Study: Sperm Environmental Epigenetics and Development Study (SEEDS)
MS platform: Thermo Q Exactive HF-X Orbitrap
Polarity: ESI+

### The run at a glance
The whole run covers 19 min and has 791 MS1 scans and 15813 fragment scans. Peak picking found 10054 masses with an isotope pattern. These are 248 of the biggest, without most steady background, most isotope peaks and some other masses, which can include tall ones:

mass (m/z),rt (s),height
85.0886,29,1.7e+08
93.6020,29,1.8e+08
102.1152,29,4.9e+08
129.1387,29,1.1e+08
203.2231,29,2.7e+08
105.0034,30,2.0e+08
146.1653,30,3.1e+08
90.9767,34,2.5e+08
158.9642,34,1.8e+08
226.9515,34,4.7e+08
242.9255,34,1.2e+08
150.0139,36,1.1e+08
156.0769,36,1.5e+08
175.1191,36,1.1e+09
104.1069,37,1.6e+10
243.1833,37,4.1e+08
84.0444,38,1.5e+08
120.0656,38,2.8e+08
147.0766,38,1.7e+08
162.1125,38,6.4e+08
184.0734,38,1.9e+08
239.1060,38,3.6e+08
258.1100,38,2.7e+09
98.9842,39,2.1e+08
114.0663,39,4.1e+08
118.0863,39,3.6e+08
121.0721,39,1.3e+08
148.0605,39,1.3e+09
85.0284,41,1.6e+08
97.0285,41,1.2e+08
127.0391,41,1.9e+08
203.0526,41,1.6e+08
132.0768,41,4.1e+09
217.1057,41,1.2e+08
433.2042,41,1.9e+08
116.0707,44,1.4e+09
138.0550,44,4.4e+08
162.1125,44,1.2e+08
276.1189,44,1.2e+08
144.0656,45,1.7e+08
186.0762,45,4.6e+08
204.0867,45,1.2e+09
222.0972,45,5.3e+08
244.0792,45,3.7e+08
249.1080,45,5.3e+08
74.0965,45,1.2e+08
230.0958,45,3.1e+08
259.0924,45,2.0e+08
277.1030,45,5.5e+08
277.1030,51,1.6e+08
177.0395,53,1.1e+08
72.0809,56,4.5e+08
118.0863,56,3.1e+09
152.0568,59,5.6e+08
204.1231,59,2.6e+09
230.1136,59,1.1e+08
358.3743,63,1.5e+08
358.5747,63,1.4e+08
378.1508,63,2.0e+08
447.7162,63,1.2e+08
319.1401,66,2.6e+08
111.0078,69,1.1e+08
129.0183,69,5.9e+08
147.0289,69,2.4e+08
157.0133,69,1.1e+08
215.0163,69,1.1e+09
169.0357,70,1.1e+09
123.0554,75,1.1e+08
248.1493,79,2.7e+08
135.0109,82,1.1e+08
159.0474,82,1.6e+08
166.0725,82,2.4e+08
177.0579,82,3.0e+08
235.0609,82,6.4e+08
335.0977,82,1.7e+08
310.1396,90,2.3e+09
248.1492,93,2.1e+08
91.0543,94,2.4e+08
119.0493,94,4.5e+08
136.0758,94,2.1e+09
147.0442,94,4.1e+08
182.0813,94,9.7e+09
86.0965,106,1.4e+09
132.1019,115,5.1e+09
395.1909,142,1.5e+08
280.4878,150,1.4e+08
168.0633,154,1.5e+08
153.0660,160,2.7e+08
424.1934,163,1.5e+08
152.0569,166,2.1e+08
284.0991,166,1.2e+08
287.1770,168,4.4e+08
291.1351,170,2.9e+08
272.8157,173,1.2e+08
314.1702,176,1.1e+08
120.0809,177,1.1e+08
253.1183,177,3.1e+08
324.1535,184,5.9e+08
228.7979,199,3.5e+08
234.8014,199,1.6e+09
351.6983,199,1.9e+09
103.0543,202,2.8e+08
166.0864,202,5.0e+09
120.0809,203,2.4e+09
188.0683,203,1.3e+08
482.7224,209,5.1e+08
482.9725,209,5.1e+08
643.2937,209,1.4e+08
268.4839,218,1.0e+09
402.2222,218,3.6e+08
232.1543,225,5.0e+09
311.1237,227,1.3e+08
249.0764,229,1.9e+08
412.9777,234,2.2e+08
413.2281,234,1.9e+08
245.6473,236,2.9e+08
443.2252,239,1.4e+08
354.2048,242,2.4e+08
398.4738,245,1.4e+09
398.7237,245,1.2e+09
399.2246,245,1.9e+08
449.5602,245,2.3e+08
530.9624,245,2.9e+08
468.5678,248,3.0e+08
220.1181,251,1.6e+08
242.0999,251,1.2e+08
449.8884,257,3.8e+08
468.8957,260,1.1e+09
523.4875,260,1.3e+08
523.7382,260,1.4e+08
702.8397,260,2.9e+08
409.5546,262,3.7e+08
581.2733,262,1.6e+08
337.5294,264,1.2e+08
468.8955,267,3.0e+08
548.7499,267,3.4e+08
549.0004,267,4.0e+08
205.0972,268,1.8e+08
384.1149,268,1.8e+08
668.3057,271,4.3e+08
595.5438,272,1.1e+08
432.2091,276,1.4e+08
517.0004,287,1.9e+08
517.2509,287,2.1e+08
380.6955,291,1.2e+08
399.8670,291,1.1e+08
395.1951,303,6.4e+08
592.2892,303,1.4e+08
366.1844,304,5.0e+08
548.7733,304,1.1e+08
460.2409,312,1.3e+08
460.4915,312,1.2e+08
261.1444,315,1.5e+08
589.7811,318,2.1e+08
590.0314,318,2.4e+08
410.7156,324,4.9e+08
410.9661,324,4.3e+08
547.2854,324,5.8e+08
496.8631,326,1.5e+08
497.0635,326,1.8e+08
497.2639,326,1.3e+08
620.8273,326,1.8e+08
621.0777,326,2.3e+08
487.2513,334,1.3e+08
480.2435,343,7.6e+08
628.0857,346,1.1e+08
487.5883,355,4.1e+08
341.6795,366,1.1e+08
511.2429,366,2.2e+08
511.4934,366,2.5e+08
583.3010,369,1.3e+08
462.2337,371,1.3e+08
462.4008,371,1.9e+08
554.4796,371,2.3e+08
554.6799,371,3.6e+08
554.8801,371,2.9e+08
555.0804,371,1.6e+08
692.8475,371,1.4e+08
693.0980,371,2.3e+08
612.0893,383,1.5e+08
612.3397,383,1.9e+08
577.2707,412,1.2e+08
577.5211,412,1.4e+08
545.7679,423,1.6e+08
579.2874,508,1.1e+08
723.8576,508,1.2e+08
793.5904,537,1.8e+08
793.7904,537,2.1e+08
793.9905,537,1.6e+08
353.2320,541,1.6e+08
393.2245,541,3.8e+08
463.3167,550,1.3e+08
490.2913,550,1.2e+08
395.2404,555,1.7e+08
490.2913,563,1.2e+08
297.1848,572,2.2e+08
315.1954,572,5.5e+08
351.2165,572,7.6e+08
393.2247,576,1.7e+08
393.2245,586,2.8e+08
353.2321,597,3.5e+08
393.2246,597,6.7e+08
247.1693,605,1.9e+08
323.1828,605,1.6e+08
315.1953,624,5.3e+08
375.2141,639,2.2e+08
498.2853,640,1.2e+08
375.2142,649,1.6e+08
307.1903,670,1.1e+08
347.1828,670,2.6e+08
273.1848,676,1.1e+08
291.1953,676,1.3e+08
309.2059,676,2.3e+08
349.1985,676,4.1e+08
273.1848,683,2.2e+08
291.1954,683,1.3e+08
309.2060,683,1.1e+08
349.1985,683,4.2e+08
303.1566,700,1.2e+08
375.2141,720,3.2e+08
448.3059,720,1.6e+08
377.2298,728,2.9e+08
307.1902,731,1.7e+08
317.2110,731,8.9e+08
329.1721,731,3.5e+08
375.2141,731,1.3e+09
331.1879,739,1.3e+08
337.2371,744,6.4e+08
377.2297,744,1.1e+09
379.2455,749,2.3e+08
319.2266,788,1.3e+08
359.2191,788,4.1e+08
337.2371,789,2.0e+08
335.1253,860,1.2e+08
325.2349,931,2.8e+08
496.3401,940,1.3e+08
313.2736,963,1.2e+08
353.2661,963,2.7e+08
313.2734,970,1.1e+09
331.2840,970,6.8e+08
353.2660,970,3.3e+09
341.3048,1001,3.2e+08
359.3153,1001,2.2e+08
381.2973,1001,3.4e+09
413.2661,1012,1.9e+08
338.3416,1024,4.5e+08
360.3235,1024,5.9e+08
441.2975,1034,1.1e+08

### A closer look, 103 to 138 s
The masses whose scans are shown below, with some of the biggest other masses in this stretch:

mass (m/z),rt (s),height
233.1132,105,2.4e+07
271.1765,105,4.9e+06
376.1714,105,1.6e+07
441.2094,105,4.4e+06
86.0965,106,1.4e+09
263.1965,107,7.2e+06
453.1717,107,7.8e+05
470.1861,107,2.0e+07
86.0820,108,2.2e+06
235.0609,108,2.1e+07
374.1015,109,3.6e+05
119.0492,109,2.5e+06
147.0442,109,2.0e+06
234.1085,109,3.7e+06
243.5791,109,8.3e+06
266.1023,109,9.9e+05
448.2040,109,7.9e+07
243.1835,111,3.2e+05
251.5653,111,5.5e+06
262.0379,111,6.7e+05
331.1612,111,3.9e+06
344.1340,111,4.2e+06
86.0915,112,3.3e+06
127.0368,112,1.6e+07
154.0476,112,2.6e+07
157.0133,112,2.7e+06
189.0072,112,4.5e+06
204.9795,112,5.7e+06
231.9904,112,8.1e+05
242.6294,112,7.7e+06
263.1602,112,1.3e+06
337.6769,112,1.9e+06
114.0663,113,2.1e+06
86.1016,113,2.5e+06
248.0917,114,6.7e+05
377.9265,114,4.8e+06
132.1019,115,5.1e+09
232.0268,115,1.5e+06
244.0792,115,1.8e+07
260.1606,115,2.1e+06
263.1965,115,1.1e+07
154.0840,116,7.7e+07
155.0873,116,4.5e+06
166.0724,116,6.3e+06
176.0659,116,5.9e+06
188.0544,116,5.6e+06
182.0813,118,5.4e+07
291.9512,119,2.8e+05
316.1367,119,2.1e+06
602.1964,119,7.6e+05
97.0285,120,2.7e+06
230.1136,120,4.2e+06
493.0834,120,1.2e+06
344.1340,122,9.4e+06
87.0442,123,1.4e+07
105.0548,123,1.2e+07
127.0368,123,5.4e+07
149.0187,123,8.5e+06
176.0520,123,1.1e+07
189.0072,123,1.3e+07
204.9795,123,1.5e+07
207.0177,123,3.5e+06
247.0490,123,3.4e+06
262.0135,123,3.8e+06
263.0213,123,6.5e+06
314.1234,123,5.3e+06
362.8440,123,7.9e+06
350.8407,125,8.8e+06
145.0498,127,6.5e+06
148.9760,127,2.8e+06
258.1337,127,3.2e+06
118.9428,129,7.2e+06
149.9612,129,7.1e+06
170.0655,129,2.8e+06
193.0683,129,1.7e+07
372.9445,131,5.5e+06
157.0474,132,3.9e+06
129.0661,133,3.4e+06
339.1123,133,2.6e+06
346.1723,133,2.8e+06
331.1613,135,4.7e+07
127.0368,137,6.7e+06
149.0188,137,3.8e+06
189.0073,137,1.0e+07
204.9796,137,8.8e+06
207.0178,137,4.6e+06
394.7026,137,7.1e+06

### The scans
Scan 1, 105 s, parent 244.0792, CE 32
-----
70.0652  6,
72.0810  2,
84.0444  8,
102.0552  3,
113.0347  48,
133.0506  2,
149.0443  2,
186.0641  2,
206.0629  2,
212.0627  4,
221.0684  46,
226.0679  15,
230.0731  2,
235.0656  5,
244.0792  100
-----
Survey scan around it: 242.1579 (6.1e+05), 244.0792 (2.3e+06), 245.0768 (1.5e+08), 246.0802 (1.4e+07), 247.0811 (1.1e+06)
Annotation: Likely formula C8H15NO6 ([M+Na]+, ion C8H15NNaO6+).

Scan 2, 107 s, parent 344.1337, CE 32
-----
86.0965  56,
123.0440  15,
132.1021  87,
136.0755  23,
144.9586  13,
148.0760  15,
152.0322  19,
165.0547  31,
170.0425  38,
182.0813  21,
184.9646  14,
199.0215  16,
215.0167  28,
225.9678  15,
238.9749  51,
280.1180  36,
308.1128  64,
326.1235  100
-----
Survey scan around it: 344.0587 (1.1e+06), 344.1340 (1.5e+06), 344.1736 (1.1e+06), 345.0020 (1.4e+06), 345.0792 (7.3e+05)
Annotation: [M+H]+ of C15H21NO8; probably N-Fructosyl tyrosine, O=C(O)C(Cc1ccc(O)cc1)NCC1(O)OC(CO)C(O)C1O or a near isomer. Estimated probability 0.71. Likely class: Carboxylic acids and derivatives. The spectrum may be mixed.
Peak assignments: 326.1235 C15H20NO7+ (loss of H2O); 308.1128 C15H18NO6+ (loss of 2 H2O); 280.1180 C14H18NO5+ (loss of CH2O2 + H2O); 182.0813 C9H12NO3+ (loss of C6H10O5); 165.0547 C9H9O3+ (loss of C6H13NO5); 148.0760 C9H10NO+ (loss of C6H12O7); 136.0755 C8H10NO+; 132.1021 C6H14NO2+; 123.0440 C7H7O2+; 86.0965 C5H12N+
Structure candidates for C15H21NO8 [M+H]+, most likely first: N-Fructosyl tyrosine, O=C(O)C(Cc1ccc(O)cc1)NCC1(O)OC(CO)C(O)C1O (0.07); N-(1-deoxy-fructopyranos-1-yl)-tyrosine betaine, O=C(O)C(Cc1ccc(O)cc1)NCC1(O)OCC(O)C(O)C1O (0.03); something else (0.90)

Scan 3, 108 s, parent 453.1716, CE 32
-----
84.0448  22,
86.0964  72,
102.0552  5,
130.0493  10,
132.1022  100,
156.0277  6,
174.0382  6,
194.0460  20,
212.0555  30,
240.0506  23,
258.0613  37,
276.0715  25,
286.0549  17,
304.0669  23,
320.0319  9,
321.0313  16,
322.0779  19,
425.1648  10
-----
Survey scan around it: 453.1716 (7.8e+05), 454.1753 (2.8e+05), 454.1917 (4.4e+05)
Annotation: Best ion formula, uncertain: C17H29N2O12+. Estimated probability 0.70. Likely class: Carboxylic acids and derivatives.
Peak assignments: 322.0779 C11H16NO10+ (loss of C6H13NO2); 304.0669 C11H14NO9+ (loss of C6H15NO3); 276.0715 C10H14NO8+ (loss of C7H15NO4); 258.0613 C10H12NO7+ (loss of C7H17NO5); 240.0506 C10H10NO6+; 212.0555 C9H10NO5+; 132.1022 C6H14NO2+; 130.0493 C5H8NO3+; 102.0552 C4H8NO2+; 86.0964 C5H12N+; 84.0448 C4H6NO+

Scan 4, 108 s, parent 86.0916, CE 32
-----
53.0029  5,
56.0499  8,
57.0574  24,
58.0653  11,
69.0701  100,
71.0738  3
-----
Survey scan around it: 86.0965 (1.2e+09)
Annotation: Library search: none. No confident formula. The spectrum may be mixed.

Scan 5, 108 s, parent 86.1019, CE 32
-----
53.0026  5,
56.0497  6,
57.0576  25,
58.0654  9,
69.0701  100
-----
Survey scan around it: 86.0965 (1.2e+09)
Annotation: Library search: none. No confident formula. The spectrum may be mixed.

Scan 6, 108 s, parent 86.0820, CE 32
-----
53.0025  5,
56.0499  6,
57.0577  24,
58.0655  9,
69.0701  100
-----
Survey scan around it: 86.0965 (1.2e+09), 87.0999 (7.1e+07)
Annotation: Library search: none. No confident formula. The spectrum may be mixed.

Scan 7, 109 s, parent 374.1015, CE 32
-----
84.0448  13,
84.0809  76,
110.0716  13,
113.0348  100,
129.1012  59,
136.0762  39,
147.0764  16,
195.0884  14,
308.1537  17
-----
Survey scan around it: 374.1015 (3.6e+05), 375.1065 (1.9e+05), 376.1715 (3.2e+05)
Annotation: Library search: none. No confident formula. By mass alone: 147.0764 C5H11N2O3+, 136.0762 C8H10NO+, 113.0348 C4H5N2O2+, 110.0716 C5H8N3+, 84.0809 C5H10N+, 84.0448 C4H6NO+.

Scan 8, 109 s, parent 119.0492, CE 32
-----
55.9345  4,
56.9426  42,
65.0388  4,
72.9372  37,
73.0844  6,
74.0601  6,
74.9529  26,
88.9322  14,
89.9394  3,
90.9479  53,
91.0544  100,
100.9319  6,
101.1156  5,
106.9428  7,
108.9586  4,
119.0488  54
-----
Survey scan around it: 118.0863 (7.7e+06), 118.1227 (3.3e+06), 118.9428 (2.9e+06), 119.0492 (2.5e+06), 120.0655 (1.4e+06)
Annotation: Best ion formula, uncertain: C8H7O+. Possibly formed in the source. The spectrum may be mixed.

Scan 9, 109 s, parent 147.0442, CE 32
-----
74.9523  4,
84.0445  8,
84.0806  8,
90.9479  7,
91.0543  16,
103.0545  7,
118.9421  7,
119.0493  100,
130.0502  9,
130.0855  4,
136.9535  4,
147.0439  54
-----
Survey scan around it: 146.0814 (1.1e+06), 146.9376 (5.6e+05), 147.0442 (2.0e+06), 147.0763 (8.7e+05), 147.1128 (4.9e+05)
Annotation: Ion formula C9H7O2+; adduct and structure open. A better scan would help confirm this. Estimated probability 0.97.
Peak assignments: 147.0439 C9H7O2+ (precursor); 119.0493 C8H7O+ (loss of CO); 103.0545 C8H7+ (loss of CO2); 91.0543 C7H7+ (loss of C2O2)

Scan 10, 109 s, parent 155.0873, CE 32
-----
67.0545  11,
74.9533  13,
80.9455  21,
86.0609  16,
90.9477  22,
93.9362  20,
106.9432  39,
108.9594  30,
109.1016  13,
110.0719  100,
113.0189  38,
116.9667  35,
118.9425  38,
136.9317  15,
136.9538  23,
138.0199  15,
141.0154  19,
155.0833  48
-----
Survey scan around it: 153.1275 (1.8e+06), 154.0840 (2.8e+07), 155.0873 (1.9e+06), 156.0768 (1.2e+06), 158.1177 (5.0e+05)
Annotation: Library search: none. No confident formula. By mass alone: 67.0545 C5H7+.

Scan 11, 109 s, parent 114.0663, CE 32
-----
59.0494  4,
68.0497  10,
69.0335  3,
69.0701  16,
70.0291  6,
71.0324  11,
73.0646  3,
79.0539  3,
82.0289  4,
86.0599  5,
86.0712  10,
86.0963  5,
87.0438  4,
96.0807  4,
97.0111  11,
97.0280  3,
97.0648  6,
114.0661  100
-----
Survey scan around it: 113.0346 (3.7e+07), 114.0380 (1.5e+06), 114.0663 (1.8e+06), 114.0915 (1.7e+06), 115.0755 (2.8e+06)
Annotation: Best ion formula, uncertain: C4H8N3O+. The spectrum may be mixed.

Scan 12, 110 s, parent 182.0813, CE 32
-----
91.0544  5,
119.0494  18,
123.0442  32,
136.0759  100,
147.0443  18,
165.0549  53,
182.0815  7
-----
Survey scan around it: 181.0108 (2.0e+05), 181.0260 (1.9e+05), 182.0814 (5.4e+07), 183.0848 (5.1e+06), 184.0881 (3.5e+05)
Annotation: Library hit: Tyrosine; C9H11NO3; [M+H]+; NC(Cc1ccc(O)cc1)C(=O)O. Compound class: Organic acids and derivatives > Carboxylic acids and derivatives.
Peak assignments: 182.0815 C9H12NO3+ (precursor); 165.0549 C9H9O3+ (loss of NH3); 147.0443 C9H7O2+ (loss of H2O + NH3); 136.0759 C8H10NO+ (loss of CH2O2); 123.0442 C7H7O2+ (loss of C2H5NO); 119.0494 C8H7O+ (loss of CH5NO2); 91.0544 C7H7+ (loss of C2H5NO3)

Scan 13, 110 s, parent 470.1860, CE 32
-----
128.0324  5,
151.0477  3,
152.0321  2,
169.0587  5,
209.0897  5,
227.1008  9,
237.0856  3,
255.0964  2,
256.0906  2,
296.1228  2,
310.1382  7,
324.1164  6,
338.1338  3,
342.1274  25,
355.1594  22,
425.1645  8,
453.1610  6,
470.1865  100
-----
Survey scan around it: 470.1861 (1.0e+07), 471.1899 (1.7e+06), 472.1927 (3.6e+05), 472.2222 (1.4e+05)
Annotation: Likely formula C17H29N5O9 ([M+Na]+, ion C17H29N5NaO9+). Estimated probability 0.99.
Peak assignments: 470.1865 C17H29N5NaO9+ (precursor); 453.1610 C17H26N4NaO9+ (loss of NH3); 425.1645 C16H26N4NaO8+ (loss of CH3NO); 355.1594 C13H24N4NaO6+ (loss of C4H5NO3); 342.1274 C12H21N3NaO7+ (loss of C5H8N2O2); 310.1382 C12H21N3NaO5+ (loss of C5H8N2O4); 296.1228 C11H19N3NaO5+ (loss of C6H10N2O4); 256.0906 C8H15N3NaO5+; 227.1008 C8H16N2NaO4+; 209.0897 C8H14N2NaO3+; 169.0587 C5H10N2NaO3+; 152.0321 C5H7NNaO3+; 151.0477 C5H8N2NaO2+; 128.0324 C3H7NNaO3+
Structure candidates for C17H29N5O9 [M+Na]+, most likely first: CC(C)C(NC(=O)C(N)CC(=O)O)C(=O)NC(CO)C(=O)NC(CCC(N)=O)C(=O)O (in silico) (0.14); something else (0.86)

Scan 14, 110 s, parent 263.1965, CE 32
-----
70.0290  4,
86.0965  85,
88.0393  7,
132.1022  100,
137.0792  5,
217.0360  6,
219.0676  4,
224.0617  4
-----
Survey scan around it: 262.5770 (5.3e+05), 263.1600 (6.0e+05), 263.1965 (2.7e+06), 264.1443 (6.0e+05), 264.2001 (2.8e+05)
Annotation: Ion formula C12H27N2O4+; adduct and structure open. Estimated probability 1.00. Likely class: Carboxylic acids and derivatives.
Peak assignments: 132.1022 C6H14NO2+ (loss of C6H13NO2); 88.0393 C3H6NO2+ (loss of C9H21NO2); 86.0965 C5H12N+ (loss of C7H15NO4)

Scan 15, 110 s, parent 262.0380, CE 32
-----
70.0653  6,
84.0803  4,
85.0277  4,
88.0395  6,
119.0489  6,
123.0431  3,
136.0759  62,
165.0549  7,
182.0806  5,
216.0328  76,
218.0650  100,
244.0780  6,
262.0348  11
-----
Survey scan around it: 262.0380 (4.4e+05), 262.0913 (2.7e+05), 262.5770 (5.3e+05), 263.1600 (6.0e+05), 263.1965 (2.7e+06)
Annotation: Ion formula C9H12NO6S+; adduct and structure open. Estimated probability 0.99. Likely class: Carboxylic acids and derivatives. The spectrum may be mixed.
Peak assignments: 216.0328 C8H10NO4S+ (loss of CH2O2); 182.0806 C9H12NO3+ (loss of SO3); 165.0549 C9H9O3+ (loss of H3NO3S); 136.0759 C8H10NO+ (loss of CH2O5S); 119.0489 C8H7O+ (loss of CH5NO5S); 88.0395 C3H6NO2+ (loss of C6H6O4S); 70.0653 C4H8N+ (loss of C5H4O6S)

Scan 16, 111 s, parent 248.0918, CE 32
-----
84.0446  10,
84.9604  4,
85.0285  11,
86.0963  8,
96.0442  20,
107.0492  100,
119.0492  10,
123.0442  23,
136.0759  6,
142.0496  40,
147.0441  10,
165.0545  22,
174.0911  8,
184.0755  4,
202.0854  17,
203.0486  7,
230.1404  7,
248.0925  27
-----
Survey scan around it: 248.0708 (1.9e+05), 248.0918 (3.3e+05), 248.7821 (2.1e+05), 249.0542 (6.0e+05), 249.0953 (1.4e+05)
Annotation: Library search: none. No confident formula. By mass alone: 142.0496 C6H8NO3+, 136.0759 C8H10NO+, 123.0442 C7H7O2+, 107.0492 C7H7O+, 96.0442 C5H6NO+, 85.0285 C4H5O2+, 84.0446 C4H6NO+. The spectrum may be mixed.

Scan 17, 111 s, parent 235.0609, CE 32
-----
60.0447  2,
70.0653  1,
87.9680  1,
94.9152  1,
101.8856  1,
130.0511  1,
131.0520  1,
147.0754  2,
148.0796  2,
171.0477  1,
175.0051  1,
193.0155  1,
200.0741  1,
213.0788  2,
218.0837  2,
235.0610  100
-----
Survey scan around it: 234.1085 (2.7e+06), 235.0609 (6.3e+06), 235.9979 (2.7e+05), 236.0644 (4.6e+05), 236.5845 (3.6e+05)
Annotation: Reads as iron adduct ion (FeC6H17N3O3+). A better scan would help confirm this. Estimated probability 0.80.

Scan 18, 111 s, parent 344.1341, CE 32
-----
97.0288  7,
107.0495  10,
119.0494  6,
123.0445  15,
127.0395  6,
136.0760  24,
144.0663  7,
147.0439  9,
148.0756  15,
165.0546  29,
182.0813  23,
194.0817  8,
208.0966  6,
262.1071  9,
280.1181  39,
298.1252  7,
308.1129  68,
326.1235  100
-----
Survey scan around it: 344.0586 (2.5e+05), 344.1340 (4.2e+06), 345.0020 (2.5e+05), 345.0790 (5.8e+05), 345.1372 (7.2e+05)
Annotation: Likely formula C15H21NO8 ([M+H]+, ion C15H22NO8+). Estimated probability 0.98. Likely class: Carboxylic acids and derivatives.
Peak assignments: 326.1235 C15H20NO7+ (loss of H2O); 308.1129 C15H18NO6+ (loss of 2 H2O); 280.1181 C14H18NO5+ (loss of CH2O2 + H2O); 262.1071 C14H16NO4+; 208.0966 C11H14NO3+ (loss of C4H8O5); 194.0817 C10H12NO3+ (loss of C5H10O5); 182.0813 C9H12NO3+ (loss of C6H10O5); 165.0546 C9H9O3+ (loss of C6H13NO5); 148.0756 C9H10NO+ (loss of C6H12O7); 147.0439 C9H7O2+ (loss of C6H15NO6); 144.0663 C6H10NO3+; 136.0760 C8H10NO+; 127.0395 C6H7O3+; 123.0445 C7H7O2+; 119.0494 C8H7O+; 107.0495 C7H7O+; 97.0288 C5H5O2+
Structure candidates for C15H21NO8 [M+H]+, most likely first: N-(1-deoxy-fructopyranos-1-yl)-tyrosine betaine, O=C(O)C(Cc1ccc(O)cc1)NCC1(O)OCC(O)C(O)C1O (0.18); N-Fructosyl tyrosine, O=C(O)C(Cc1ccc(O)cc1)NCC1(O)OC(CO)C(O)C1O (0.17); O=C(O)C(Cc1ccc(O)cc1)NCC(=O)C(O)C(O)C(O)CO (0.03); something else (0.62)

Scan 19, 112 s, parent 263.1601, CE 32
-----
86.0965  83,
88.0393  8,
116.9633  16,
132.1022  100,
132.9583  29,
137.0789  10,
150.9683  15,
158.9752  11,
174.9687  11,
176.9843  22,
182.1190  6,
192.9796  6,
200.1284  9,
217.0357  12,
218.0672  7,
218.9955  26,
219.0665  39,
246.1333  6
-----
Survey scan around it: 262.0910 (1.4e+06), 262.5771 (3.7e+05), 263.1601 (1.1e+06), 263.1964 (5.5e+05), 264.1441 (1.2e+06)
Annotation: Best ion formula, uncertain: C11H23N2O5+. Another ion of the same compound would help confirm this. Estimated probability 0.86. The spectrum may be mixed.
Peak assignments: 246.1333 C11H20NO5+ (loss of NH3); 200.1284 C10H18NO3+ (loss of CH5NO2); 132.1022 C6H14NO2+ (loss of C5H9NO3); 88.0393 C3H6NO2+ (loss of C8H17NO3); 86.0965 C5H12N+ (loss of C6H11NO5)

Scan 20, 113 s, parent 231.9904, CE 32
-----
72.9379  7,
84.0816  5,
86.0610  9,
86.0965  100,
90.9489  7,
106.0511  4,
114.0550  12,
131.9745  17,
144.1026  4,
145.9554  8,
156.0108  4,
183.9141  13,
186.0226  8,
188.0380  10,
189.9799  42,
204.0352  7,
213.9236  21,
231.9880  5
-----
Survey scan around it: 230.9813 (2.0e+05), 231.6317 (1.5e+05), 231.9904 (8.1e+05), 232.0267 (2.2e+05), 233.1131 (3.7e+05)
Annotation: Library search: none. No confident formula. Mass differences fit C2H2O to 189.9799.

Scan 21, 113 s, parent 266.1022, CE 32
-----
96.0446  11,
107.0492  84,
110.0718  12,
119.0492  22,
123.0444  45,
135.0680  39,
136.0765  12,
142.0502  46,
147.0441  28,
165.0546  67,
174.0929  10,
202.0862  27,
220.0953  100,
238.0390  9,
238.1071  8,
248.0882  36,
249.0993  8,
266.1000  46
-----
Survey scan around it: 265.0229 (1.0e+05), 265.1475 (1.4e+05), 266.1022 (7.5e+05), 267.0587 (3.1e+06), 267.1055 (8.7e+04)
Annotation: Likely formula C13H15NO5 ([M+H]+, ion C13H16NO5+). Estimated probability 0.86. Likely class: Carboxylic acids and derivatives.
Peak assignments: 266.1000 C13H16NO5+ (precursor); 238.1071 C12H16NO4+ (loss of CO); 202.0862 C12H12NO2+ (loss of CH2O2 + H2O); 165.0546 C9H9O3+ (loss of C4H7NO2); 147.0441 C9H7O2+ (loss of C4H9NO3); 142.0502 C6H8NO3+ (loss of C7H8O2); 136.0765 C8H10NO+ (loss of C5H6O4); 135.0680 C8H9NO+•; 123.0444 C7H7O2+ (loss of C6H9NO3); 119.0492 C8H7O+ (loss of C5H9NO4); 107.0492 C7H7O+ (loss of C6H9NO4); 96.0446 C5H6NO+ (loss of C8H10O4)

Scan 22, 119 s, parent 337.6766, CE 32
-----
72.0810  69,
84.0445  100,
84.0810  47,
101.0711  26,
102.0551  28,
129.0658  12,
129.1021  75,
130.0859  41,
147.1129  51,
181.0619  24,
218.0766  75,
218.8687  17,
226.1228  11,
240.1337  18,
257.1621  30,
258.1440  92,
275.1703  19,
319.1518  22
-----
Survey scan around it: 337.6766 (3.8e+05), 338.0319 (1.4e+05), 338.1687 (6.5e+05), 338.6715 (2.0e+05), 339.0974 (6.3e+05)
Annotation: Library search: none. No confident formula. By mass alone: 129.1021 C6H13N2O+, 129.0658 C5H9N2O2+, 102.0551 C4H8NO2+, 101.0711 C4H9N2O+, 84.0810 C5H10N+, 84.0445 C4H6NO+, 72.0810 C4H10N+. The spectrum may be mixed.

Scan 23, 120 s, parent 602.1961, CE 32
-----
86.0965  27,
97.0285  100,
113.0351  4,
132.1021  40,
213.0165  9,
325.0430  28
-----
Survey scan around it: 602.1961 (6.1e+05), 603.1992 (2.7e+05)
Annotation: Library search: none. Formula candidates: C32H32N3O7S+, score 0.19. By mass alone: 132.1021 C6H14NO2+, 97.0285 C5H5O2+, 86.0965 C5H12N+.

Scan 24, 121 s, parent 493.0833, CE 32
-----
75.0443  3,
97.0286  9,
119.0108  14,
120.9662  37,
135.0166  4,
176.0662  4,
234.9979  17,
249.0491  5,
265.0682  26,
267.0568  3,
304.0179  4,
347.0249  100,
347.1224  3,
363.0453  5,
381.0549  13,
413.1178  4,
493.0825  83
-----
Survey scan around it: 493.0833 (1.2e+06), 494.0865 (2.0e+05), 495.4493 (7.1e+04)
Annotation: Likely formula C15H23N2O13P ([M+Na]+, ion C15H23N2NaO13P+).

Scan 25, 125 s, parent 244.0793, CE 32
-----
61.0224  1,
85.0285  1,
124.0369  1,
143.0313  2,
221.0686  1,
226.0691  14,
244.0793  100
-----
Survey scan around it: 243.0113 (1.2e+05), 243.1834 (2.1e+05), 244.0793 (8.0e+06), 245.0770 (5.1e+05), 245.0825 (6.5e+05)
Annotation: [M+Na]+ of C8H15NO6; best candidate, uncertain: N-Acetyl-D-Mannosamine, CC(=O)NC(C=O)C(O)C(O)C(O)CO. Estimated probability 0.68. Likely class: Organooxygen compounds.
Peak assignments: 244.0793 C8H15NNaO6+ (precursor); 226.0691 C8H13NNaO5+ (loss of H2O); 143.0313 C4H8NaO4+ (loss of C4H7NO2); 124.0369 C4H7NNaO2+ (loss of C4H8O4); 85.0285 C4H5O2+ (loss of C4H10NNaO4)
Structure candidates for C8H15NO6 [M+Na]+, most likely first: N-Acetyl-D-Mannosamine, CC(=O)NC(C=O)C(O)C(O)C(O)CO (0.68); N-acetylglucosamine, CC(=O)NC1C(O)OC(CO)C(O)C1O (0.07); something else (0.25)

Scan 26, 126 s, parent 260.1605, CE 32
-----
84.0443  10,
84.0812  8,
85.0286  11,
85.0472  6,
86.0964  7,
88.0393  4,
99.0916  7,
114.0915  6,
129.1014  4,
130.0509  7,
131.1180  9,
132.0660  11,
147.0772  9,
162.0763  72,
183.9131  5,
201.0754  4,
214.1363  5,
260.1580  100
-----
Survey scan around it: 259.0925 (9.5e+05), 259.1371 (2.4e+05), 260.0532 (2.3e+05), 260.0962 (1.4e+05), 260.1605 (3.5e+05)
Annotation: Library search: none. Formula candidates: C11H22N3O4+, score 0.40. By mass alone: 162.0763 C6H12NO4+, 132.0660 C5H10NO3+, 131.1180 C6H15N2O+, 114.0915 C6H12NO+, 99.0916 C5H11N2+, 88.0393 C3H6NO2+, 86.0964 C5H12N+, 85.0286 C4H5O2+, 84.0812 C5H10N+, 84.0443 C4H6NO+. The spectrum may be mixed.

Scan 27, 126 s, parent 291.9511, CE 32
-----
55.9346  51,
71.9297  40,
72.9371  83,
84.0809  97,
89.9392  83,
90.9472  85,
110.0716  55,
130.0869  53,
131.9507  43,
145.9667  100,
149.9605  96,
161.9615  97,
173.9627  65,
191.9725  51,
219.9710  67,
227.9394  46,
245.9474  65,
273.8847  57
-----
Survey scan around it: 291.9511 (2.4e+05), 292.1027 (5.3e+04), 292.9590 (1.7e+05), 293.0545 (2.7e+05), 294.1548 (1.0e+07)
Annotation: Likely inorganic or metal-containing ion. Estimated probability 0.80.

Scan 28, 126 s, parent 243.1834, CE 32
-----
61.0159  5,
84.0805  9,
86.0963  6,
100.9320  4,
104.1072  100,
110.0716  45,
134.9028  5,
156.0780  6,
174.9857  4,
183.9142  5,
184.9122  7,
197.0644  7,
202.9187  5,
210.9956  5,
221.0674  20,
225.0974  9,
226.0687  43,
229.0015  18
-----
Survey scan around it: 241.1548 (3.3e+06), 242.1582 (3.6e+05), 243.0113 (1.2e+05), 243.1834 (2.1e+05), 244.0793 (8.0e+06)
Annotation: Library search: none. No confident formula. By mass alone: 110.0716 C5H8N3+, 104.1072 C5H14NO+, 86.0963 C5H12N+, 84.0805 C5H10N+. The spectrum may be mixed.

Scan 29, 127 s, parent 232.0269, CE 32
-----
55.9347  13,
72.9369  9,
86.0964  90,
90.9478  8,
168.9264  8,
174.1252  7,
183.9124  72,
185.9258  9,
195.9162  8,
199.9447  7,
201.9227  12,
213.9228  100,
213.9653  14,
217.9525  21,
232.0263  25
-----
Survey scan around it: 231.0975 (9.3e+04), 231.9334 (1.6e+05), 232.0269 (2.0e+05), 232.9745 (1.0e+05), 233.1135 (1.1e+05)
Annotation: Likely inorganic or metal-containing ion. Estimated probability 0.80. The spectrum may be mixed.

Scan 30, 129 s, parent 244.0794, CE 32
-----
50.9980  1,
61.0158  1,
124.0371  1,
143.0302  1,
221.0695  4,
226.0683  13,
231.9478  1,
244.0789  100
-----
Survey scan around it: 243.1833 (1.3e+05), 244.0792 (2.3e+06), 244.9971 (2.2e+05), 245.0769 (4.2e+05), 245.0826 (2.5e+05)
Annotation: [M+Na]+ of C8H15NO6; best candidate, uncertain: N-Acetyl-D-Mannosamine, CC(=O)NC(C=O)C(O)C(O)C(O)CO. Estimated probability 0.67. Likely class: Organooxygen compounds.
Peak assignments: 244.0789 C8H15NNaO6+ (precursor); 226.0683 C8H13NNaO5+ (loss of H2O); 124.0371 C4H7NNaO2+ (loss of C4H8O4)
Structure candidates for C8H15NO6 [M+Na]+, most likely first: N-Acetyl-D-Mannosamine, CC(=O)NC(C=O)C(O)C(O)C(O)CO (0.67); N-acetylglucosamine, CC(=O)NC1C(O)OC(CO)C(O)C1O (0.07); something else (0.26)

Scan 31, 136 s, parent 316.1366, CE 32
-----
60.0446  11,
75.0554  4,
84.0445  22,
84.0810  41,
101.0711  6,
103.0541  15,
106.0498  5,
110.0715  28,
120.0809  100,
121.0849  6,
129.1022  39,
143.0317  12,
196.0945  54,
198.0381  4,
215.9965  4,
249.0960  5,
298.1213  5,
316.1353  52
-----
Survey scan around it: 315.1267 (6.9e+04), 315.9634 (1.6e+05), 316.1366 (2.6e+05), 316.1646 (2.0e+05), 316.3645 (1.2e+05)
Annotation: Ion formula C12H23NNaO7+; adduct and structure open. Another ion of the same compound would help confirm this. Estimated probability 0.98.
Peak assignments: 316.1353 C12H23NNaO7+ (precursor); 198.0381 C6H9NNaO5+ (loss of C6H14O2); 196.0945 C8H15NNaO3+ (loss of C4H8O4); 143.0317 C4H8NaO4+ (loss of C8H15NO3); 120.0809 C8H10N+; 106.0498 C3H8NO3+; 103.0541 C8H7+; 84.0810 C5H10N+; 84.0445 C4H6NO+; 60.0446 C2H6NO+

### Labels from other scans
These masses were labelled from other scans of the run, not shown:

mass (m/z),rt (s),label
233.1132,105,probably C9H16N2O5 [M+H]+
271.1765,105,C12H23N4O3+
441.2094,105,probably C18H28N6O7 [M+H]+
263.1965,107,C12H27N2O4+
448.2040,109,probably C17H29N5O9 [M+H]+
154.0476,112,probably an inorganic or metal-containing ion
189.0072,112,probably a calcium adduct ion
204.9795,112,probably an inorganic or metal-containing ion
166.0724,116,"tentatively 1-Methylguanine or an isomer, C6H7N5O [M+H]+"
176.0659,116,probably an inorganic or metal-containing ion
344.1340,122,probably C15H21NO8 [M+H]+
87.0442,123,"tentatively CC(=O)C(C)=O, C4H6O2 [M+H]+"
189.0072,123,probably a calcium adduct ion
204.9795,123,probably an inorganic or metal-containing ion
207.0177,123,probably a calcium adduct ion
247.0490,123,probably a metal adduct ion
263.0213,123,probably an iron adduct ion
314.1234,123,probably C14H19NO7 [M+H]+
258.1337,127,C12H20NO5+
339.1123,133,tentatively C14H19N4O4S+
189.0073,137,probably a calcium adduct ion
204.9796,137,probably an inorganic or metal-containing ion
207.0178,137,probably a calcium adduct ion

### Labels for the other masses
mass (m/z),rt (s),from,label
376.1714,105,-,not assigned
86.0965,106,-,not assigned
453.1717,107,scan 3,tentatively C17H29N2O12+
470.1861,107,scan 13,probably C17H29N5O9 [M+Na]+
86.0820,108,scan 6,not assigned
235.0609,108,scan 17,probably an iron adduct ion
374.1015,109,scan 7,not assigned
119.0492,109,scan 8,tentatively C8H7O+ (the spectrum may be mixed)
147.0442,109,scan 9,probably C9H7O2+
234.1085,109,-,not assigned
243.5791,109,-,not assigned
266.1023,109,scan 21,probably C13H15NO5 [M+H]+
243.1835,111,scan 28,not assigned
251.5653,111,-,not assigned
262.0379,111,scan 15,C9H12NO6S+ (the spectrum may be mixed)
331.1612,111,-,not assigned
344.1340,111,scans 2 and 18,"likely N-Fructosyl tyrosine or an isomer, C15H21NO8 [M+H]+ (the spectrum may be mixed)"
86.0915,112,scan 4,not assigned
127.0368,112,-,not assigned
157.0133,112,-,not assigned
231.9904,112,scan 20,not assigned
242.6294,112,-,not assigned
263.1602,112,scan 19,tentatively C11H23N2O5+ (the spectrum may be mixed)
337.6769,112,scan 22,not assigned
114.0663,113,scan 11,tentatively C4H8N3O+ (the spectrum may be mixed)
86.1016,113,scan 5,not assigned
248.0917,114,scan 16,not assigned
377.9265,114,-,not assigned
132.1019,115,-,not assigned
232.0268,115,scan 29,probably an inorganic or metal-containing ion
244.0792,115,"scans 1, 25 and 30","tentatively N-Acetyl-D-Mannosamine, C8H15NO6 [M+Na]+"
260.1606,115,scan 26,not assigned
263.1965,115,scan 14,C12H27N2O4+
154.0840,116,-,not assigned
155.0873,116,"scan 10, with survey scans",probably an isotope peak of 154.0840
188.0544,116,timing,probably [M+Na]+ of the molecule that gives 166.0724 (tentatively 1-Methylguanine or an isomer)
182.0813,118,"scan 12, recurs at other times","putatively Tyrosine, C9H11NO3 [M+H]+ (perhaps background, or a peak's tail)"
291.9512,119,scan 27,probably an inorganic or metal-containing ion
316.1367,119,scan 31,probably C12H23NNaO7+
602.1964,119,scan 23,not assigned
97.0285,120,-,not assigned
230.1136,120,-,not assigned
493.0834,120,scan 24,probably C15H23N2O13P [M+Na]+
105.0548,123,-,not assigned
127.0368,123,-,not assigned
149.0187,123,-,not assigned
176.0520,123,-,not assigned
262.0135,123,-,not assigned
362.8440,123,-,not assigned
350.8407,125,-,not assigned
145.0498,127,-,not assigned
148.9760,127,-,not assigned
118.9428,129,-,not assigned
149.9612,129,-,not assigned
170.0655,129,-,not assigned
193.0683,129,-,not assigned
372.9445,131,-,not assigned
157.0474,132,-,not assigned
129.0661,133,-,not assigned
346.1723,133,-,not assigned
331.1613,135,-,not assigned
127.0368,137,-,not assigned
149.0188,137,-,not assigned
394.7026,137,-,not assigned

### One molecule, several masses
- At 116 s, 2 masses probably come from one molecule, tentatively 1-Methylguanine or an isomer (C6H7N5O): 166.0724 [M+H]+ and 188.0544 [M+Na]+.